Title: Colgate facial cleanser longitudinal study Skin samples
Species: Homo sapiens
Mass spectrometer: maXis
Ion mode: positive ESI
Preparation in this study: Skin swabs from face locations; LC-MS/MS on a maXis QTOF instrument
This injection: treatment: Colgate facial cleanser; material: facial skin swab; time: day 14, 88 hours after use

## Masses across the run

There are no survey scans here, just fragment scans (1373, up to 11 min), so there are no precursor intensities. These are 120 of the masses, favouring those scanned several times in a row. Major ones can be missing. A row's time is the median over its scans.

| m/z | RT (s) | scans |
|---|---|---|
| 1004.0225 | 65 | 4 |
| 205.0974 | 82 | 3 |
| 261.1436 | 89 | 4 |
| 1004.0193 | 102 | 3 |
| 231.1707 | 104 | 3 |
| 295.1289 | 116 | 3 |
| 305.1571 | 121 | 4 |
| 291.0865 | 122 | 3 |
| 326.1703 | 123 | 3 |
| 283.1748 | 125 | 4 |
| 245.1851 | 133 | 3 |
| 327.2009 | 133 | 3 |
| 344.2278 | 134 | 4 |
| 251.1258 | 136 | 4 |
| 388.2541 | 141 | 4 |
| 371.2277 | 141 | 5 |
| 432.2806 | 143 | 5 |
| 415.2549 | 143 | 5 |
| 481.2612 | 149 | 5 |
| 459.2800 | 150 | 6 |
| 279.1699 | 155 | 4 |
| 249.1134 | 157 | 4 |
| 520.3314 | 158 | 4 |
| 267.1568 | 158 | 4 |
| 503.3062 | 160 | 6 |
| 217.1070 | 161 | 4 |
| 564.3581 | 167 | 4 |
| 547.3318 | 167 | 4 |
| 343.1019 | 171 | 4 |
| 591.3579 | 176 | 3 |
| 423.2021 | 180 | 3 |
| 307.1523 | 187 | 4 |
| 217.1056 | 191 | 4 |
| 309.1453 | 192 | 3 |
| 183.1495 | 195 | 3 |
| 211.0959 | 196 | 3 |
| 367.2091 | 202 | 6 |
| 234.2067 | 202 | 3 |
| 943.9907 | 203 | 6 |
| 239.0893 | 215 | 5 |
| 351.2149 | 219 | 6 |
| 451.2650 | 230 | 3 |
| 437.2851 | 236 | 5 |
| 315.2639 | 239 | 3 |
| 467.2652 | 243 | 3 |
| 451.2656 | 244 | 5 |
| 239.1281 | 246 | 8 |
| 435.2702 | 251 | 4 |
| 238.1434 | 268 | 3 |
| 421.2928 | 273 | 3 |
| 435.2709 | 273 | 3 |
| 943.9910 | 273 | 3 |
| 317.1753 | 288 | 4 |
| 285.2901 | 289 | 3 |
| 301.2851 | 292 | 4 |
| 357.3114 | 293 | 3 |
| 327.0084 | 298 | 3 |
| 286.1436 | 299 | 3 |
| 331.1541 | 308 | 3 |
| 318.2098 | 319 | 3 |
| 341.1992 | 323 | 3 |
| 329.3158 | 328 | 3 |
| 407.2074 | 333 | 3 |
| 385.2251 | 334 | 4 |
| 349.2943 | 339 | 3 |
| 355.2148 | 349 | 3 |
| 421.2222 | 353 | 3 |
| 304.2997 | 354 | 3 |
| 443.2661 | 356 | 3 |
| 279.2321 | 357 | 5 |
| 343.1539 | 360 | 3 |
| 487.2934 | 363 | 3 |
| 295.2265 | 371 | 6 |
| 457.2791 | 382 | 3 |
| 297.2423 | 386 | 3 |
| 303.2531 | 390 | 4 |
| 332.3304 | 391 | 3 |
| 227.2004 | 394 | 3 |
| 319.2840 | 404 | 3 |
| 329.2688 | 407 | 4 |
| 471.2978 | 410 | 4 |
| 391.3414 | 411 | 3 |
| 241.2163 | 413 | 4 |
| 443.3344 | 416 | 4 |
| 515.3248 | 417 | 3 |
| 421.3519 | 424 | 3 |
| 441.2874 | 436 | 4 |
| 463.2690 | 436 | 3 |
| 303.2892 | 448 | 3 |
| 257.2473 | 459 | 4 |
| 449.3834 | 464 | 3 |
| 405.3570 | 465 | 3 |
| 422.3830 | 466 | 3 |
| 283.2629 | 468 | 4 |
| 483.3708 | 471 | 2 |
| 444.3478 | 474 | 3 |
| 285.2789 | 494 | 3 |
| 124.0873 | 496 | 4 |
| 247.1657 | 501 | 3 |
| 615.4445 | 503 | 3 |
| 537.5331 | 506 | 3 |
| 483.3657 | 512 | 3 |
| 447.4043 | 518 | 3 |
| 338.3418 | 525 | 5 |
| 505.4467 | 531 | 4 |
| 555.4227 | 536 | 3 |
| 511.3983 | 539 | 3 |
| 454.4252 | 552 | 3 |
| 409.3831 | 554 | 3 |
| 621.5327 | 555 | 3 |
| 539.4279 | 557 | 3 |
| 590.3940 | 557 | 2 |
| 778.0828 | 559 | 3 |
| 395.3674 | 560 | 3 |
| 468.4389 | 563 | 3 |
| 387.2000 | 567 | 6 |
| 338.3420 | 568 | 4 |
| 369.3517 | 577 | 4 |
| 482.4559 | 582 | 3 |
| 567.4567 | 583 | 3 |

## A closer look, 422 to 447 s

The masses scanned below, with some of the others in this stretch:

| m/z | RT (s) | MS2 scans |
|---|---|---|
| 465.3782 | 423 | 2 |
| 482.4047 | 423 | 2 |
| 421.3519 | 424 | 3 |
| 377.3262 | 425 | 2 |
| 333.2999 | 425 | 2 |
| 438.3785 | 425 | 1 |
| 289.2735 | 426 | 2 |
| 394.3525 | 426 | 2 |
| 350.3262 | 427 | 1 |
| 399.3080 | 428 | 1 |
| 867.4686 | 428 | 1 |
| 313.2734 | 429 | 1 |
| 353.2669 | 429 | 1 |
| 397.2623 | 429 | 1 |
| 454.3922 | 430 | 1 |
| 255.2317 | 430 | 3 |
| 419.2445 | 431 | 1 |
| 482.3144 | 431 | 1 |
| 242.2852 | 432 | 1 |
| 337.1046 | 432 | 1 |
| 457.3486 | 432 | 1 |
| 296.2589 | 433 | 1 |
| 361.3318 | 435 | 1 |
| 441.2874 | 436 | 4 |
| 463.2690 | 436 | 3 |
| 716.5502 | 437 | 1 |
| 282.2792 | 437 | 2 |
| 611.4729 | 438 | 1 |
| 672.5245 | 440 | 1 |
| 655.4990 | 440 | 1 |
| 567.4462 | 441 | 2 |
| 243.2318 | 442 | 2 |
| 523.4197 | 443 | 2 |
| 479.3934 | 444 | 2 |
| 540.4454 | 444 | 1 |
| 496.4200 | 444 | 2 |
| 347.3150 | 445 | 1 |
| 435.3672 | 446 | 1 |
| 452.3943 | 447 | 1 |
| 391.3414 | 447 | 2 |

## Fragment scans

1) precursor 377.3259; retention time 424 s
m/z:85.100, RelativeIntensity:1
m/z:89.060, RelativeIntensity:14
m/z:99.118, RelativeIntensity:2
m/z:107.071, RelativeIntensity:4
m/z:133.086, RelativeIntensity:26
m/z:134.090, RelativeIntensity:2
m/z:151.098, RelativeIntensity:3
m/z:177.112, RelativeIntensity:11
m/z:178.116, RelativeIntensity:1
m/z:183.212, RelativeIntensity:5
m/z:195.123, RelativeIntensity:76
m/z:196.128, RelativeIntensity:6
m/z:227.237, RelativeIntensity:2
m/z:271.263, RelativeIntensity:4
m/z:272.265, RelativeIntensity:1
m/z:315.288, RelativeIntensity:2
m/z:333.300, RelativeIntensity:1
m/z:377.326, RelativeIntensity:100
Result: Likely formula C21H44O5 ([M+H]+, ion C21H45O5+). Confidence 0.95. Likely class: Organooxygen compounds.
Chance of each structure for C21H44O5 [M+H]+: 2-[2-[2-(2-tridecoxyethoxy)ethoxy]ethoxy]ethanol, CCCCCCCCCCCCCOCCOCCOCCOCCO (43%); 2-[2-[2-[2-(11-methyldodecoxy)ethoxy]ethoxy]ethoxy]ethanol, CC(C)CCCCCCCCCCOCCOCCOCCOCCO (5%); other (52%)
Peaks: 377.326 C21H45O5+ (precursor); 271.263 C17H35O2+; 195.123 C8H19O5+; 183.212 C13H27+; 107.071 C4H11O3+

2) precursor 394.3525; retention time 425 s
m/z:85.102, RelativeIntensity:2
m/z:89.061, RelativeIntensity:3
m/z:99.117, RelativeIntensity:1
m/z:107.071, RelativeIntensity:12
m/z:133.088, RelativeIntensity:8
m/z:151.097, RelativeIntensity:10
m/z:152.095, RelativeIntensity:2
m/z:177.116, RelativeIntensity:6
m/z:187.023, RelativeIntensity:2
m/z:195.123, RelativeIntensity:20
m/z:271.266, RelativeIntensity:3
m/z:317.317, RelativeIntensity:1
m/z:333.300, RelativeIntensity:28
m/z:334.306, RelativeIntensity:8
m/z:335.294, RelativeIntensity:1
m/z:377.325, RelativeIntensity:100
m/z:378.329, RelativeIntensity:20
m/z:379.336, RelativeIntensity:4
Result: Appears at about the same time as scan 1, and the two masses fit one molecule, C21H44O5, as [M+H]+ there and [M+NH4]+ here. So this ion is probably C21H48NO5+.
Chance of each structure for C21H44O5 [M+NH4]+: 2-[2-[2-(2-tridecoxyethoxy)ethoxy]ethoxy]ethanol, CCCCCCCCCCCCCOCCOCCOCCOCCO (24%); 2-[2-[2-[2-(11-methyldodecoxy)ethoxy]ethoxy]ethoxy]ethanol, CC(C)CCCCCCCCCCOCCOCCOCCOCCO (10%); CCCCCCCCCC(C)CCOCCOCCOCCOCCO (in silico) (3%); other (63%)
Peaks: 377.325 C21H45O5+ (NH3 lost); 333.300 C19H41O4+ (C2H7NO lost); 195.123 C8H19O5+; 151.097 C6H15O4+; 107.071 C4H11O3+

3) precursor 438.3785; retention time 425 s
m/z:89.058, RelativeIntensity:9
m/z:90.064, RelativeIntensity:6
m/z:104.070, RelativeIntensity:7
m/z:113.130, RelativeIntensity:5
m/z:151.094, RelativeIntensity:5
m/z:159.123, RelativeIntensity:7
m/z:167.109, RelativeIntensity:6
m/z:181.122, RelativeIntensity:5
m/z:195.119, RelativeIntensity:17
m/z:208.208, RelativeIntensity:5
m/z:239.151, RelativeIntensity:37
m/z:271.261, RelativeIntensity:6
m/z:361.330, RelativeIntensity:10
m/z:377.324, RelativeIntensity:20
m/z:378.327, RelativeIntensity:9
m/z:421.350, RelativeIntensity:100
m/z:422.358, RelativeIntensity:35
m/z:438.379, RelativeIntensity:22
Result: Likely formula C23H48O6 ([M+NH4]+, ion C23H52NO6+). Confidence 0.92. Likely class: Organooxygen compounds.
Chance of each structure for C23H48O6 [M+NH4]+: 2-[2-[2-[2-(2-tridecoxyethoxy)ethoxy]ethoxy]ethoxy]ethanol, CCCCCCCCCCCCCOCCOCCOCCOCCOCCO (37%); CCCCCCCCCCC(C)COCCOCCOCCOCCOCCO (in silico) (3%); other (60%)
Peaks: 438.379 C23H52NO6+ (precursor); 421.350 C23H49O6+ (NH3 lost); 377.324 C21H45O5+ (C2H7NO lost); 361.330 C21H45O4+ (C2H7NO2 lost); 181.122 C11H17O2+

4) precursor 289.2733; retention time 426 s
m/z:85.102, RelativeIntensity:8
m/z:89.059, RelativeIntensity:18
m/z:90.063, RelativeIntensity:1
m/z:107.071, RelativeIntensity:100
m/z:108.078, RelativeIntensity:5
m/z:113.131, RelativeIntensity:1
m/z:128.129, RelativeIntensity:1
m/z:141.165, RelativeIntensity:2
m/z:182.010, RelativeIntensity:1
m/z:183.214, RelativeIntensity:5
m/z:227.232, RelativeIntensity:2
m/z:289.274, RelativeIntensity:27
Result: Likely formula C17H36O3 ([M+H]+, ion C17H37O3+). Confidence 0.99.
Chance of each structure for C17H36O3 [M+H]+: 2-(2-tridecoxyethoxy)ethanol, CCCCCCCCCCCCCOCCOCCO (39%); 2-[2-(11-methyldodecoxy)ethoxy]ethanol, CC(C)CCCCCCCCCCOCCOCCO (4%); other (57%)
Peaks: 289.274 C17H37O3+ (precursor); 107.071 C4H11O3+; 85.102 C6H13+

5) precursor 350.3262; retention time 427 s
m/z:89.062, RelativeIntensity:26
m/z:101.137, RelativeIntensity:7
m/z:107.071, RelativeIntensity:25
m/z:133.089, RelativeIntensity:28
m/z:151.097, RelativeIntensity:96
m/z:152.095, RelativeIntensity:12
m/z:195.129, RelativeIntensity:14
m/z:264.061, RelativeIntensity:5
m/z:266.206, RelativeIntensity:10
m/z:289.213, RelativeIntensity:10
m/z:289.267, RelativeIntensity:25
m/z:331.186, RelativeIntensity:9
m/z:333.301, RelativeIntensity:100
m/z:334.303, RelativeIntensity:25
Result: The ion is C19H44NO4+. This ion alone may not settle the call. Confidence 0.91.
Peaks: 333.301 C19H41O4+ (NH3 lost); 151.097 C6H15O4+; 107.071 C4H11O3+

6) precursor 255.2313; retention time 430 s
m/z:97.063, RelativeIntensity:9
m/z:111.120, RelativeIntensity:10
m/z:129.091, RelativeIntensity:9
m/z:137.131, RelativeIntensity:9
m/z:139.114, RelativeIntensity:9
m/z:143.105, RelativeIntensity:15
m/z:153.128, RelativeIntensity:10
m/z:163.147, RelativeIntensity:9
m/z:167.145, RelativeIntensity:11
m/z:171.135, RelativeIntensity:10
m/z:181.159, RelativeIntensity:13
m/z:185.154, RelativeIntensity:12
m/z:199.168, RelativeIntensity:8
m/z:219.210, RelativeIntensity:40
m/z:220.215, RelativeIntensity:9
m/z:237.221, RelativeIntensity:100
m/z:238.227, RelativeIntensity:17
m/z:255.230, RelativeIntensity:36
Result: The ion is C16H31O2+. Confidence 1.00.
Peaks: 255.230 C16H31O2+ (precursor); 237.221 C16H29O+ (H2O lost); 219.210 C16H27+ (2 H2O lost); 199.168 C12H23O2+ (C4H8 lost); 185.154 C11H21O2+ (C5H10 lost); 181.159 C12H21O+ (C4H10O lost); 153.128 C10H17O+; 143.105 C8H15O2+; 137.131 C10H17+; 129.091 C7H13O2+

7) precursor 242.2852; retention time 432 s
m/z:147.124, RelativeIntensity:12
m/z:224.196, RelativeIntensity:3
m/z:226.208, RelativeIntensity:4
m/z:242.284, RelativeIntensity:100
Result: Ion formula probably C16H36N+.

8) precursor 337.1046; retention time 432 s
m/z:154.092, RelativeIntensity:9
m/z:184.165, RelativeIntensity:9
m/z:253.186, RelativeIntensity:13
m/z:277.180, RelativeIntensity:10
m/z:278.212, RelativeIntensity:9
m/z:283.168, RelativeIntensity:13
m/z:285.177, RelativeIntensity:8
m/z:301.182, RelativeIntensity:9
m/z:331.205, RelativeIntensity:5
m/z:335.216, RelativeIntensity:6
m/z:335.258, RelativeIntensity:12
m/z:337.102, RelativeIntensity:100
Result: Ion formula probably C18H18NaO5+. This ion alone may not settle the call.

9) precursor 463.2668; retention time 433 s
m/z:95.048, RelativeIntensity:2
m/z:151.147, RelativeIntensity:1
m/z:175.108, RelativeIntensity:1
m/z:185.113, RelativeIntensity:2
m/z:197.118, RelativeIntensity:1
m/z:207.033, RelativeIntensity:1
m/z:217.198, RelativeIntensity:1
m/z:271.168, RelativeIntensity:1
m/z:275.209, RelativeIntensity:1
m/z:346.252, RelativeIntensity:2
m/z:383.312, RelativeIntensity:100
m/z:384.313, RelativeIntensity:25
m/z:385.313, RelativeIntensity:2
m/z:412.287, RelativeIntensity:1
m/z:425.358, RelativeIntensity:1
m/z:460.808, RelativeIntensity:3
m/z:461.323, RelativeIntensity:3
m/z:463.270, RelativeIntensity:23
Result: [M+Na]+ of C21H44O7S; a weak lead is 2-[2-(2-pentadecoxyethoxy)ethoxy]ethyl hydrogen sulfate, CCCCCCCCCCCCCCCOCCOCCOCCOS(=O)(=O)O or something close to it. Confidence 0.70. Likely class: Organic sulfuric acids and derivatives.
Peaks: 463.270 C21H44NaO7S+ (precursor); 383.312 C21H44NaO4+ (SO3 lost)

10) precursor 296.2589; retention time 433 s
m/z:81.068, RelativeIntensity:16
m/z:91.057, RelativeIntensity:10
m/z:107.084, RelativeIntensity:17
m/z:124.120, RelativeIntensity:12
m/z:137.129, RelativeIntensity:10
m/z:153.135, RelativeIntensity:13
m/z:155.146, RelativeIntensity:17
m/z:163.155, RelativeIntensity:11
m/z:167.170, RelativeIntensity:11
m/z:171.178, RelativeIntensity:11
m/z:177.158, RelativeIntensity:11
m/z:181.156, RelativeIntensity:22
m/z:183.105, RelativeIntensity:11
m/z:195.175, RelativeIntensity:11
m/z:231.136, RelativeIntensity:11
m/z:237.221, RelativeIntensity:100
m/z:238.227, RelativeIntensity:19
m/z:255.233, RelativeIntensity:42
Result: Ion formula probably C18H34NO2+.

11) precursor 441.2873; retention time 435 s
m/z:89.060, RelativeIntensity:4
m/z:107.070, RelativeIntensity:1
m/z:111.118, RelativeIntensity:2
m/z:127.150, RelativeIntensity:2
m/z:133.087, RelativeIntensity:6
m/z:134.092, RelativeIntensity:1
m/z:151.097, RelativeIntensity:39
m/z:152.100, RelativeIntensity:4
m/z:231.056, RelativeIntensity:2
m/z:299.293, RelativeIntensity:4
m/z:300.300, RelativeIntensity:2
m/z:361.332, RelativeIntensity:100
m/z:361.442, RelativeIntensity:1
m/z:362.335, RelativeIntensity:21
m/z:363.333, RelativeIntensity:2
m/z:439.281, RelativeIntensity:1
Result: Comes out with scan 9, and the two masses fit one molecule, C21H44O7S, as [M+Na]+ there and [M+H]+ here. [M+H]+ of C21H44O7S; a weak lead is 2-[2-(2-pentadecoxyethoxy)ethoxy]ethyl hydrogen sulfate, CCCCCCCCCCCCCCCOCCOCCOCCOS(=O)(=O)O or something close to it. Confidence 0.63. Likely class: Organic sulfuric acids and derivatives.
Peaks: 361.332 C21H45O4+ (SO3 lost); 151.097 C6H15O4+; 133.087 C6H13O3+

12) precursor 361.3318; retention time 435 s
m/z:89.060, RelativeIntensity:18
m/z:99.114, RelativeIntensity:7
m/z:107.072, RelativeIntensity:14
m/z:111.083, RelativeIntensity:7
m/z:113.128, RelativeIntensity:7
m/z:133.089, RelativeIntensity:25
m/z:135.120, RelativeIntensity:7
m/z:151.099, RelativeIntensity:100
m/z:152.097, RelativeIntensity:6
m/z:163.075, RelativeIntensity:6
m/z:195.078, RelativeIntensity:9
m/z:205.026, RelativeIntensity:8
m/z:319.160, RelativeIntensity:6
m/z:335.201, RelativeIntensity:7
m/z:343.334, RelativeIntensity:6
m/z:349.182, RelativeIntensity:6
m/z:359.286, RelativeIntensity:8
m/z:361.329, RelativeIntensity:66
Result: The ion is C21H45O4+. This scan alone may not settle the call. Some main peaks are unassigned, so the spectrum may be mixed.

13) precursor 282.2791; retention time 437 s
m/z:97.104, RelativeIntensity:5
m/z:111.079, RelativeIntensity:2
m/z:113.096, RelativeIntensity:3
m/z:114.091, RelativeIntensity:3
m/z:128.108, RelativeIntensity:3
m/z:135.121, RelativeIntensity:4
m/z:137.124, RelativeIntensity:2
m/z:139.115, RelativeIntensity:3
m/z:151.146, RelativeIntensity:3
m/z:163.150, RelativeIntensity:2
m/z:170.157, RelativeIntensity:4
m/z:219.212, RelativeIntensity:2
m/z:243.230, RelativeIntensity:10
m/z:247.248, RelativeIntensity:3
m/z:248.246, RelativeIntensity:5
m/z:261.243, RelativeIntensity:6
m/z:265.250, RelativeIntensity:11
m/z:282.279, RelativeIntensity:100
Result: Probably FA 18:1 amide, C18H35NO, as [M+H]+.

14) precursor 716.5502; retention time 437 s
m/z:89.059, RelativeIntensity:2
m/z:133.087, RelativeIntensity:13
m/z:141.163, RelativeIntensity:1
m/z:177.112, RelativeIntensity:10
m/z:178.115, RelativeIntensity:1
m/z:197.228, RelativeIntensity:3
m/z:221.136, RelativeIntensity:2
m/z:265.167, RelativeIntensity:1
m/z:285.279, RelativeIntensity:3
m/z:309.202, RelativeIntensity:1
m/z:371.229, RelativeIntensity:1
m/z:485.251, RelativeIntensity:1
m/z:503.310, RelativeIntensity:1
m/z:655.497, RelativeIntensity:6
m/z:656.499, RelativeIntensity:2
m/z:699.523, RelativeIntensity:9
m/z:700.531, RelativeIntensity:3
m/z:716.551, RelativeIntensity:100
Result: Likely formula C36H74O12 ([M+NH4]+, ion C36H78NO12+). Confidence 0.89. Likely class: Organooxygen compounds.
Chance of each structure for C36H74O12 [M+NH4]+: CCCCCCCCCCCCCCOCCOCCOCCOCCOCCOCCOCCOCCOCCOCCOCCO (45%); other (55%)
Peaks: 716.551 C36H78NO12+ (precursor); 699.523 C36H75O12+ (NH3 lost); 655.497 C34H71O11+ (C2H7NO lost); 285.279 C18H37O2+; 177.112 C8H17O4+; 141.163 C10H21+; 133.087 C6H13O3+; 89.059 C4H9O2+

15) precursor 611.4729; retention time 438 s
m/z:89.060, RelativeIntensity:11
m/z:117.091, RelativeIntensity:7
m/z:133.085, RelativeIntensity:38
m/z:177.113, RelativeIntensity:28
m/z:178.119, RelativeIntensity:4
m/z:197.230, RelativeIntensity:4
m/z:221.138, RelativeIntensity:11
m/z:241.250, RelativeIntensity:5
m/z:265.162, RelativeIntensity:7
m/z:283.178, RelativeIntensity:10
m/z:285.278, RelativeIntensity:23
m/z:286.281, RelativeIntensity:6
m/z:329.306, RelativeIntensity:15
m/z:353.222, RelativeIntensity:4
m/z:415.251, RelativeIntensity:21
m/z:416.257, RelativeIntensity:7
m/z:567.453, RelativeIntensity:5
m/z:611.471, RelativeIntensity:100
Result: Likely CCCCCCCCCCCCCCOCCOCCOCCOCCOCCOCCOCCOCCOCCO or a close isomer (C32H66O10, [M+H]+). Confidence 0.70.
Peaks: 611.471 C32H67O10+ (precursor); 415.251 C18H39O10+; 329.306 C20H41O3+; 285.278 C18H37O2+; 221.138 C10H21O5+; 177.113 C8H17O4+; 133.085 C6H13O3+; 117.091 C6H13O2+; 89.060 C4H9O2+

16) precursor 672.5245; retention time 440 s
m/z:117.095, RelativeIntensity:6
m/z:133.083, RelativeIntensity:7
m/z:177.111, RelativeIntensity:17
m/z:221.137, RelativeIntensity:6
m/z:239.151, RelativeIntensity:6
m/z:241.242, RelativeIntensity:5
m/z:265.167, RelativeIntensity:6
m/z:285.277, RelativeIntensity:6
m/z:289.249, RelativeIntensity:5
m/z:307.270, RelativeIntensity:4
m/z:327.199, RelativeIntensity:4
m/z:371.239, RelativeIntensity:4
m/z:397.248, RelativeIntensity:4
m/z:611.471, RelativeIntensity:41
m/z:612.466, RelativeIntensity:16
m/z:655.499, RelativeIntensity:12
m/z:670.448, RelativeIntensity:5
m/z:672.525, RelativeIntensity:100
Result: Ion formula probably C34H74NO11+. Confidence 0.58.
Peaks: 672.525 C34H74NO11+ (precursor); 655.499 C34H71O11+ (NH3 lost); 612.466 C31H66NO10+ (C3H8O lost); 611.471 C32H67O10+ (C2H7NO lost); 327.199 C14H31O8+; 285.277 C18H37O2+; 221.137 C10H21O5+; 177.111 C8H17O4+

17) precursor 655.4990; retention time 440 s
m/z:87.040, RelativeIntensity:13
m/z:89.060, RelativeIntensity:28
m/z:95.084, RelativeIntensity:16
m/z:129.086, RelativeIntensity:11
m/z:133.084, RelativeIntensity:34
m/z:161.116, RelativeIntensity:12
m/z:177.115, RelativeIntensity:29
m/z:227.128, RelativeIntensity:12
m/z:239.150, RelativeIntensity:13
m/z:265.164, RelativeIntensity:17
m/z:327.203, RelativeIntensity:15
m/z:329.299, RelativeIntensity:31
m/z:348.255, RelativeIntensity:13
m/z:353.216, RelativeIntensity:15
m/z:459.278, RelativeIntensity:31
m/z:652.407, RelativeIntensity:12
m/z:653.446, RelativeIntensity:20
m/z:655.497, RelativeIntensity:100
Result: Ion formula probably C34H71O11+.

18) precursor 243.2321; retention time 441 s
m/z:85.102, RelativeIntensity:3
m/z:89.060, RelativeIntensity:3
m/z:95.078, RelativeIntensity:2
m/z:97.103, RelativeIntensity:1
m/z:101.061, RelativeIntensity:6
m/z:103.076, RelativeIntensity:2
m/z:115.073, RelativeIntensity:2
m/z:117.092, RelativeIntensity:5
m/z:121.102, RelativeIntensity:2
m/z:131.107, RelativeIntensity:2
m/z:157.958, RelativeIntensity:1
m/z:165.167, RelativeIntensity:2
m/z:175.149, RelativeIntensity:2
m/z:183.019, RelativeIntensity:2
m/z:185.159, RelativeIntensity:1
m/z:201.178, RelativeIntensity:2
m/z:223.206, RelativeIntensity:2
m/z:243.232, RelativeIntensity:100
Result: The ion is C15H31O2+.

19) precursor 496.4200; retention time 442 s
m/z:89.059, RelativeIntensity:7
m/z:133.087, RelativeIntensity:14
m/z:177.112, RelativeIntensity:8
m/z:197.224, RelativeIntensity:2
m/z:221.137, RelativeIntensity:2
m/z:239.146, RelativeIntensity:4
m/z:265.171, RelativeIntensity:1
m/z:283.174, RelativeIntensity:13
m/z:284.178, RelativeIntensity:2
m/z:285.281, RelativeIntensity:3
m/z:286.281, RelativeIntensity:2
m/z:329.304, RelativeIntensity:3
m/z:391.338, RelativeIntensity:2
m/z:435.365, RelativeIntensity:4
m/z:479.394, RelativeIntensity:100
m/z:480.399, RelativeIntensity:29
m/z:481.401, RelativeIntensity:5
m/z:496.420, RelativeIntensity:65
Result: [M+NH4]+ of C26H54O7; a weak lead is 3,6,9,12,15,18-Hexaoxadotriacontan-1-ol, CCCCCCCCCCCCCCOCCOCCOCCOCCOCCOCCO or something close to it. Confidence 0.67. Likely class: Organooxygen compounds.
Peaks: 496.420 C26H58NO7+ (precursor); 479.394 C26H55O7+ (NH3 lost); 435.365 C24H51O6+ (C2H7NO lost); 283.174 C12H27O7+

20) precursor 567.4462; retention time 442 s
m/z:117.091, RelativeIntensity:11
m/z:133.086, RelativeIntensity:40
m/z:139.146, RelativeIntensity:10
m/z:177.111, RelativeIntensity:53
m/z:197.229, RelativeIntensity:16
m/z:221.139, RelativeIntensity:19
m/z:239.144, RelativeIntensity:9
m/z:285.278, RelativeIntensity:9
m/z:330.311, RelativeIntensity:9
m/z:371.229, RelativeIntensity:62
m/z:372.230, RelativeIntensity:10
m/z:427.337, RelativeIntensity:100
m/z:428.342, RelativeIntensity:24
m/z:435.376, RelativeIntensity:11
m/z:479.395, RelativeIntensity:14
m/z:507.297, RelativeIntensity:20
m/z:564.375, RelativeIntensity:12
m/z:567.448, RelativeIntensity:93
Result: Likely formula C30H62O9 ([M+H]+, ion C30H63O9+). Confidence 0.90. Likely class: Organooxygen compounds.
Chance of each structure for C30H62O9 [M+H]+: CCCCCCCCCCCCCCOCCOCCOCCOCCOCCOCCOCCOCCO (43%); other (57%)
Peaks: 567.448 C30H63O9+ (precursor); 479.395 C26H55O7+ (C4H8O2 lost); 371.229 C16H35O9+; 285.278 C18H37O2+; 239.144 C17H19O+; 221.139 C10H21O5+; 177.111 C8H17O4+; 133.086 C6H13O3+; 117.091 C6H13O2+

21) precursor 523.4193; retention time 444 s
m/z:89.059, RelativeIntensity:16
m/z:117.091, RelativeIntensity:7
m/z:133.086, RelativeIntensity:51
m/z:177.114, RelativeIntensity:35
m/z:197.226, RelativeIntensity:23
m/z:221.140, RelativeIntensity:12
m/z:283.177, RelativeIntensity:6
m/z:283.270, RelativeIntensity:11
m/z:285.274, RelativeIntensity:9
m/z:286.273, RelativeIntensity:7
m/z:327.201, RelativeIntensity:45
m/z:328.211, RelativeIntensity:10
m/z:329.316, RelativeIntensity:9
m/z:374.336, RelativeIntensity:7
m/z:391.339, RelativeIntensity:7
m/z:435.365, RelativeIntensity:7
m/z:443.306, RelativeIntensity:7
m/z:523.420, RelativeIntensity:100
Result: Likely formula C28H58O8 ([M+H]+, ion C28H59O8+). Confidence 0.83. Likely class: Organooxygen compounds.
Chance of each structure for C28H58O8 [M+H]+: CCCCCCCCCCCCCCOCCOCCOCCOCCOCCOCCOCCO (44%); CC(C)(C)OCCCCCCCCCCCCOCCOCCOCCOCCOCCOCCO (6%); other (50%)
Peaks: 523.420 C28H59O8+ (precursor); 435.365 C24H51O6+ (C4H8O2 lost); 391.339 C22H47O5+; 327.201 C14H31O8+; 283.177 C12H27O7+; 197.226 C14H29+; 117.091 C6H13O2+

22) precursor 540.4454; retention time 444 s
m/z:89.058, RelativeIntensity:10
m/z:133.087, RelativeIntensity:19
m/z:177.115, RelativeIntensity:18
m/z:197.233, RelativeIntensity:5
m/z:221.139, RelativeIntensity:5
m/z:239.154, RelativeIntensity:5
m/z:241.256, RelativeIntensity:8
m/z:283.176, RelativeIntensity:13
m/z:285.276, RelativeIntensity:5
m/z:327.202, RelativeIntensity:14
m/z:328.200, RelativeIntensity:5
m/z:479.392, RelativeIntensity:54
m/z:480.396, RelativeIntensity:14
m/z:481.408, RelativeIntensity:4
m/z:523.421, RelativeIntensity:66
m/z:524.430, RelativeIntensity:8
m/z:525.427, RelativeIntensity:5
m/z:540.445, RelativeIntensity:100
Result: Elutes with scan 21, and together they fit one molecule, C28H58O8, as [M+H]+ there and [M+NH4]+ here. The ion is then C28H62NO8+.
Peaks: 540.445 C28H62NO8+ (precursor); 523.421 C28H59O8+ (NH3 lost); 479.392 C26H55O7+ (C2H7NO lost); 327.202 C14H31O8+; 285.276 C18H37O2+; 283.176 C12H27O7+

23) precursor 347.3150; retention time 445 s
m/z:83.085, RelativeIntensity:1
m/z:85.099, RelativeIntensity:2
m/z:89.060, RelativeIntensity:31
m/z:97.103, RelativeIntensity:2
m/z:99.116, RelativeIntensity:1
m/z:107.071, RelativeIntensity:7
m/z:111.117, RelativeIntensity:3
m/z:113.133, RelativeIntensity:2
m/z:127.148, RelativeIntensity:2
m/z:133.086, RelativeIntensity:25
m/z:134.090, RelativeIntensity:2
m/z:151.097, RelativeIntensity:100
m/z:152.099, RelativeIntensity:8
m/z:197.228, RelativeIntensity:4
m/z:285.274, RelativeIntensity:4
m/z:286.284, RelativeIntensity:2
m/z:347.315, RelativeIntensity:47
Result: The ion is C20H43O4+. Confidence 1.00. Likely class: Organooxygen compounds.
Peaks: 347.315 C20H43O4+ (precursor); 151.097 C6H15O4+; 107.071 C4H11O3+

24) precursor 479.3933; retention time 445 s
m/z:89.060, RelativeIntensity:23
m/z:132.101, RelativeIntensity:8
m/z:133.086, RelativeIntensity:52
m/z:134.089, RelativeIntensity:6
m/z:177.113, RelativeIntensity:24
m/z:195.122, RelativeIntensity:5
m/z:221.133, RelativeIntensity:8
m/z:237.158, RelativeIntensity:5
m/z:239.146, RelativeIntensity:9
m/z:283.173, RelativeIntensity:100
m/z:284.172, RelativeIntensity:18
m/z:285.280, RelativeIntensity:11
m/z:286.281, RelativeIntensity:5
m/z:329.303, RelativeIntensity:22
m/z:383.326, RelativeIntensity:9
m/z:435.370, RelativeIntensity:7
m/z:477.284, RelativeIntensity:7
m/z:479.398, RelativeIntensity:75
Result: Comes out with scan 19, and the two masses fit one molecule, C26H54O7, as [M+NH4]+ there and [M+H]+ here. That would make the ion C26H55O7+.
Chance of each structure for C26H54O7 [M+H]+: 3,6,9,12,15,18-Hexaoxadotriacontan-1-ol, CCCCCCCCCCCCCCOCCOCCOCCOCCOCCOCCO (47%); other (53%)
Peaks: 479.398 C26H55O7+ (precursor); 435.370 C24H51O6+ (C2H4O lost); 329.303 C20H41O3+; 285.280 C18H37O2+; 283.173 C12H27O7+; 195.122 C8H19O5+

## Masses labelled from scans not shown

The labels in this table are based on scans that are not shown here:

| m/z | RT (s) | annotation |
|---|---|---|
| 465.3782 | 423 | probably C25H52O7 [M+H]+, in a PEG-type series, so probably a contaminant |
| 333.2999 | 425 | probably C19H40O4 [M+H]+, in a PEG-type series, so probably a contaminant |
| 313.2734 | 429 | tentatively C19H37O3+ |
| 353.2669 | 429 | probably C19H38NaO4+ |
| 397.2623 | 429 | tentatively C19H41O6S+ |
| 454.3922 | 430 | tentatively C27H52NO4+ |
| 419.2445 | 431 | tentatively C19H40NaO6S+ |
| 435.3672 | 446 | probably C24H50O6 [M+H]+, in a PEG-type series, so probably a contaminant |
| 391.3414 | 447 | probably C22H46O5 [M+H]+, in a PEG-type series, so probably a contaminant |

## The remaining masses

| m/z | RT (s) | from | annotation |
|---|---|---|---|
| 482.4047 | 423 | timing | probably [M+NH4]+ of the molecule that gives 465.3782 (C25H52O7), in a PEG-type series, so probably a contaminant |
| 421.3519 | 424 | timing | probably [M+H]+ of the molecule that gives 438.3785 (C23H48O6) |
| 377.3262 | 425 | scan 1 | probably C21H44O5 [M+H]+, in a PEG-type series, so probably a contaminant |
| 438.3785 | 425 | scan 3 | probably C23H48O6 [M+NH4]+ |
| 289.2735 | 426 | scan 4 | probably C17H36O3 [M+H]+, in a PEG-type series, so probably a contaminant |
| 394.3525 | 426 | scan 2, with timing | probably [M+NH4]+ of the molecule that gives 377.3262 (C21H44O5), in a PEG-type series, so probably a contaminant |
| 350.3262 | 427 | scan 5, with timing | probably [M+NH4]+ of the molecule that gives 333.2999 (C19H40O4), in a PEG-type series, so probably a contaminant |
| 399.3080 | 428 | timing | probably [M+Na]+ of the molecule that gives 377.3262 (C21H44O5), in a PEG-type series, so probably a contaminant |
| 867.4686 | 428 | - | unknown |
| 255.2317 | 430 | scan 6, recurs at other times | C16H31O2+ (perhaps background, or a peak's tail) |
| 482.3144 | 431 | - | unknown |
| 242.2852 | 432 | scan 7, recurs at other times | tentatively C16H36N+ (perhaps background, or a peak's tail) |
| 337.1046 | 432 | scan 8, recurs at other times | tentatively C18H18NaO5+ (perhaps background, or a peak's tail) |
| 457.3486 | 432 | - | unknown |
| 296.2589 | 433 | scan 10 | tentatively C18H34NO2+ |
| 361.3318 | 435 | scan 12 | probably C21H45O4+ (the spectrum may be mixed) |
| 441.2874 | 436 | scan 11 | tentatively 2-[2-(2-pentadecoxyethoxy)ethoxy]ethyl hydrogen sulfate or an isomer, C21H44O7S [M+H]+, usually a lab contaminant |
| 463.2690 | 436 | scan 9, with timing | probably [M+Na]+ of the molecule that gives 441.2874 (C21H44O7S), usually a lab contaminant |
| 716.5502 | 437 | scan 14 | probably C36H74O12 [M+NH4]+ |
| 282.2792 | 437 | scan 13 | likely FA 18:1 amide, C18H35NO [M+H]+, usually a lab contaminant |
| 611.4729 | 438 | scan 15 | likely CCCCCCCCCCCCCCOCCOCCOCCOCCOCCOCCOCCOCCOCCO or an isomer, C32H66O10 [M+H]+, usually a lab contaminant |
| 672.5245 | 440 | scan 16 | tentatively C34H74NO11+ |
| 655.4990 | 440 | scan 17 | tentatively C34H71O11+, in a PEG-type series, so probably a contaminant |
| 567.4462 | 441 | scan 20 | probably C30H62O9 [M+H]+, in a PEG-type series, so probably a contaminant |
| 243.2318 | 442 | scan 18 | probably C15H31O2+ |
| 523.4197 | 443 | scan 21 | probably C28H58O8 [M+H]+, in a PEG-type series, so probably a contaminant |
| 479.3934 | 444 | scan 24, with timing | probably [M+H]+ of the molecule that gives 496.4200 (tentatively 3,6,9,12,15,18-Hexaoxadotriacontan-1-ol or an isomer), usually a lab contaminant |
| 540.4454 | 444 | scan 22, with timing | probably [M+NH4]+ of the molecule that gives 523.4197 (C28H58O8), in a PEG-type series, so probably a contaminant |
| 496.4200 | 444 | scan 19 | tentatively 3,6,9,12,15,18-Hexaoxadotriacontan-1-ol or an isomer, C26H54O7 [M+NH4]+, usually a lab contaminant |
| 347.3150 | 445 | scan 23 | C20H43O4+, in a PEG-type series, so probably a contaminant |
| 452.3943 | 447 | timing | probably [M+NH4]+ of the molecule that gives 435.3672 (C24H50O6), in a PEG-type series, so probably a contaminant |

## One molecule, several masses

- At 423 s, 2 masses probably come from one molecule, C25H52O7, in a PEG-type series, so probably a contaminant: 465.3782 [M+H]+ and 482.4047 [M+NH4]+.
- At 425 s, 3 masses probably come from one molecule, C21H44O5, in a PEG-type series, so probably a contaminant: 377.3262 [M+H]+, 399.3080 [M+Na]+ and 394.3525 [M+NH4]+.
- At 425 s, 2 masses probably come from one molecule, C19H40O4, in a PEG-type series, so probably a contaminant: 333.2999 [M+H]+ and 350.3262 [M+NH4]+.
- At 425 s, 2 masses probably come from one molecule, C23H48O6: 438.3785 [M+NH4]+ and 421.3519 [M+H]+.
- At 436 s, 2 masses probably come from one molecule, tentatively 2-[2-(2-pentadecoxyethoxy)ethoxy]ethyl hydrogen sulfate or an isomer (C21H44O7S), usually a lab contaminant: 441.2874 [M+H]+ and 463.2690 [M+Na]+.
- At 443 s, 2 masses probably come from one molecule, C28H58O8, in a PEG-type series, so probably a contaminant: 523.4197 [M+H]+ and 540.4454 [M+NH4]+.
- At 444 s, 2 masses probably come from one molecule, tentatively 3,6,9,12,15,18-Hexaoxadotriacontan-1-ol or an isomer (C26H54O7), usually a lab contaminant: 496.4200 [M+NH4]+ and 479.3934 [M+H]+.
- At 446 s, 2 masses probably come from one molecule, C24H50O6, in a PEG-type series, so probably a contaminant: 435.3672 [M+H]+ and 452.3943 [M+NH4]+.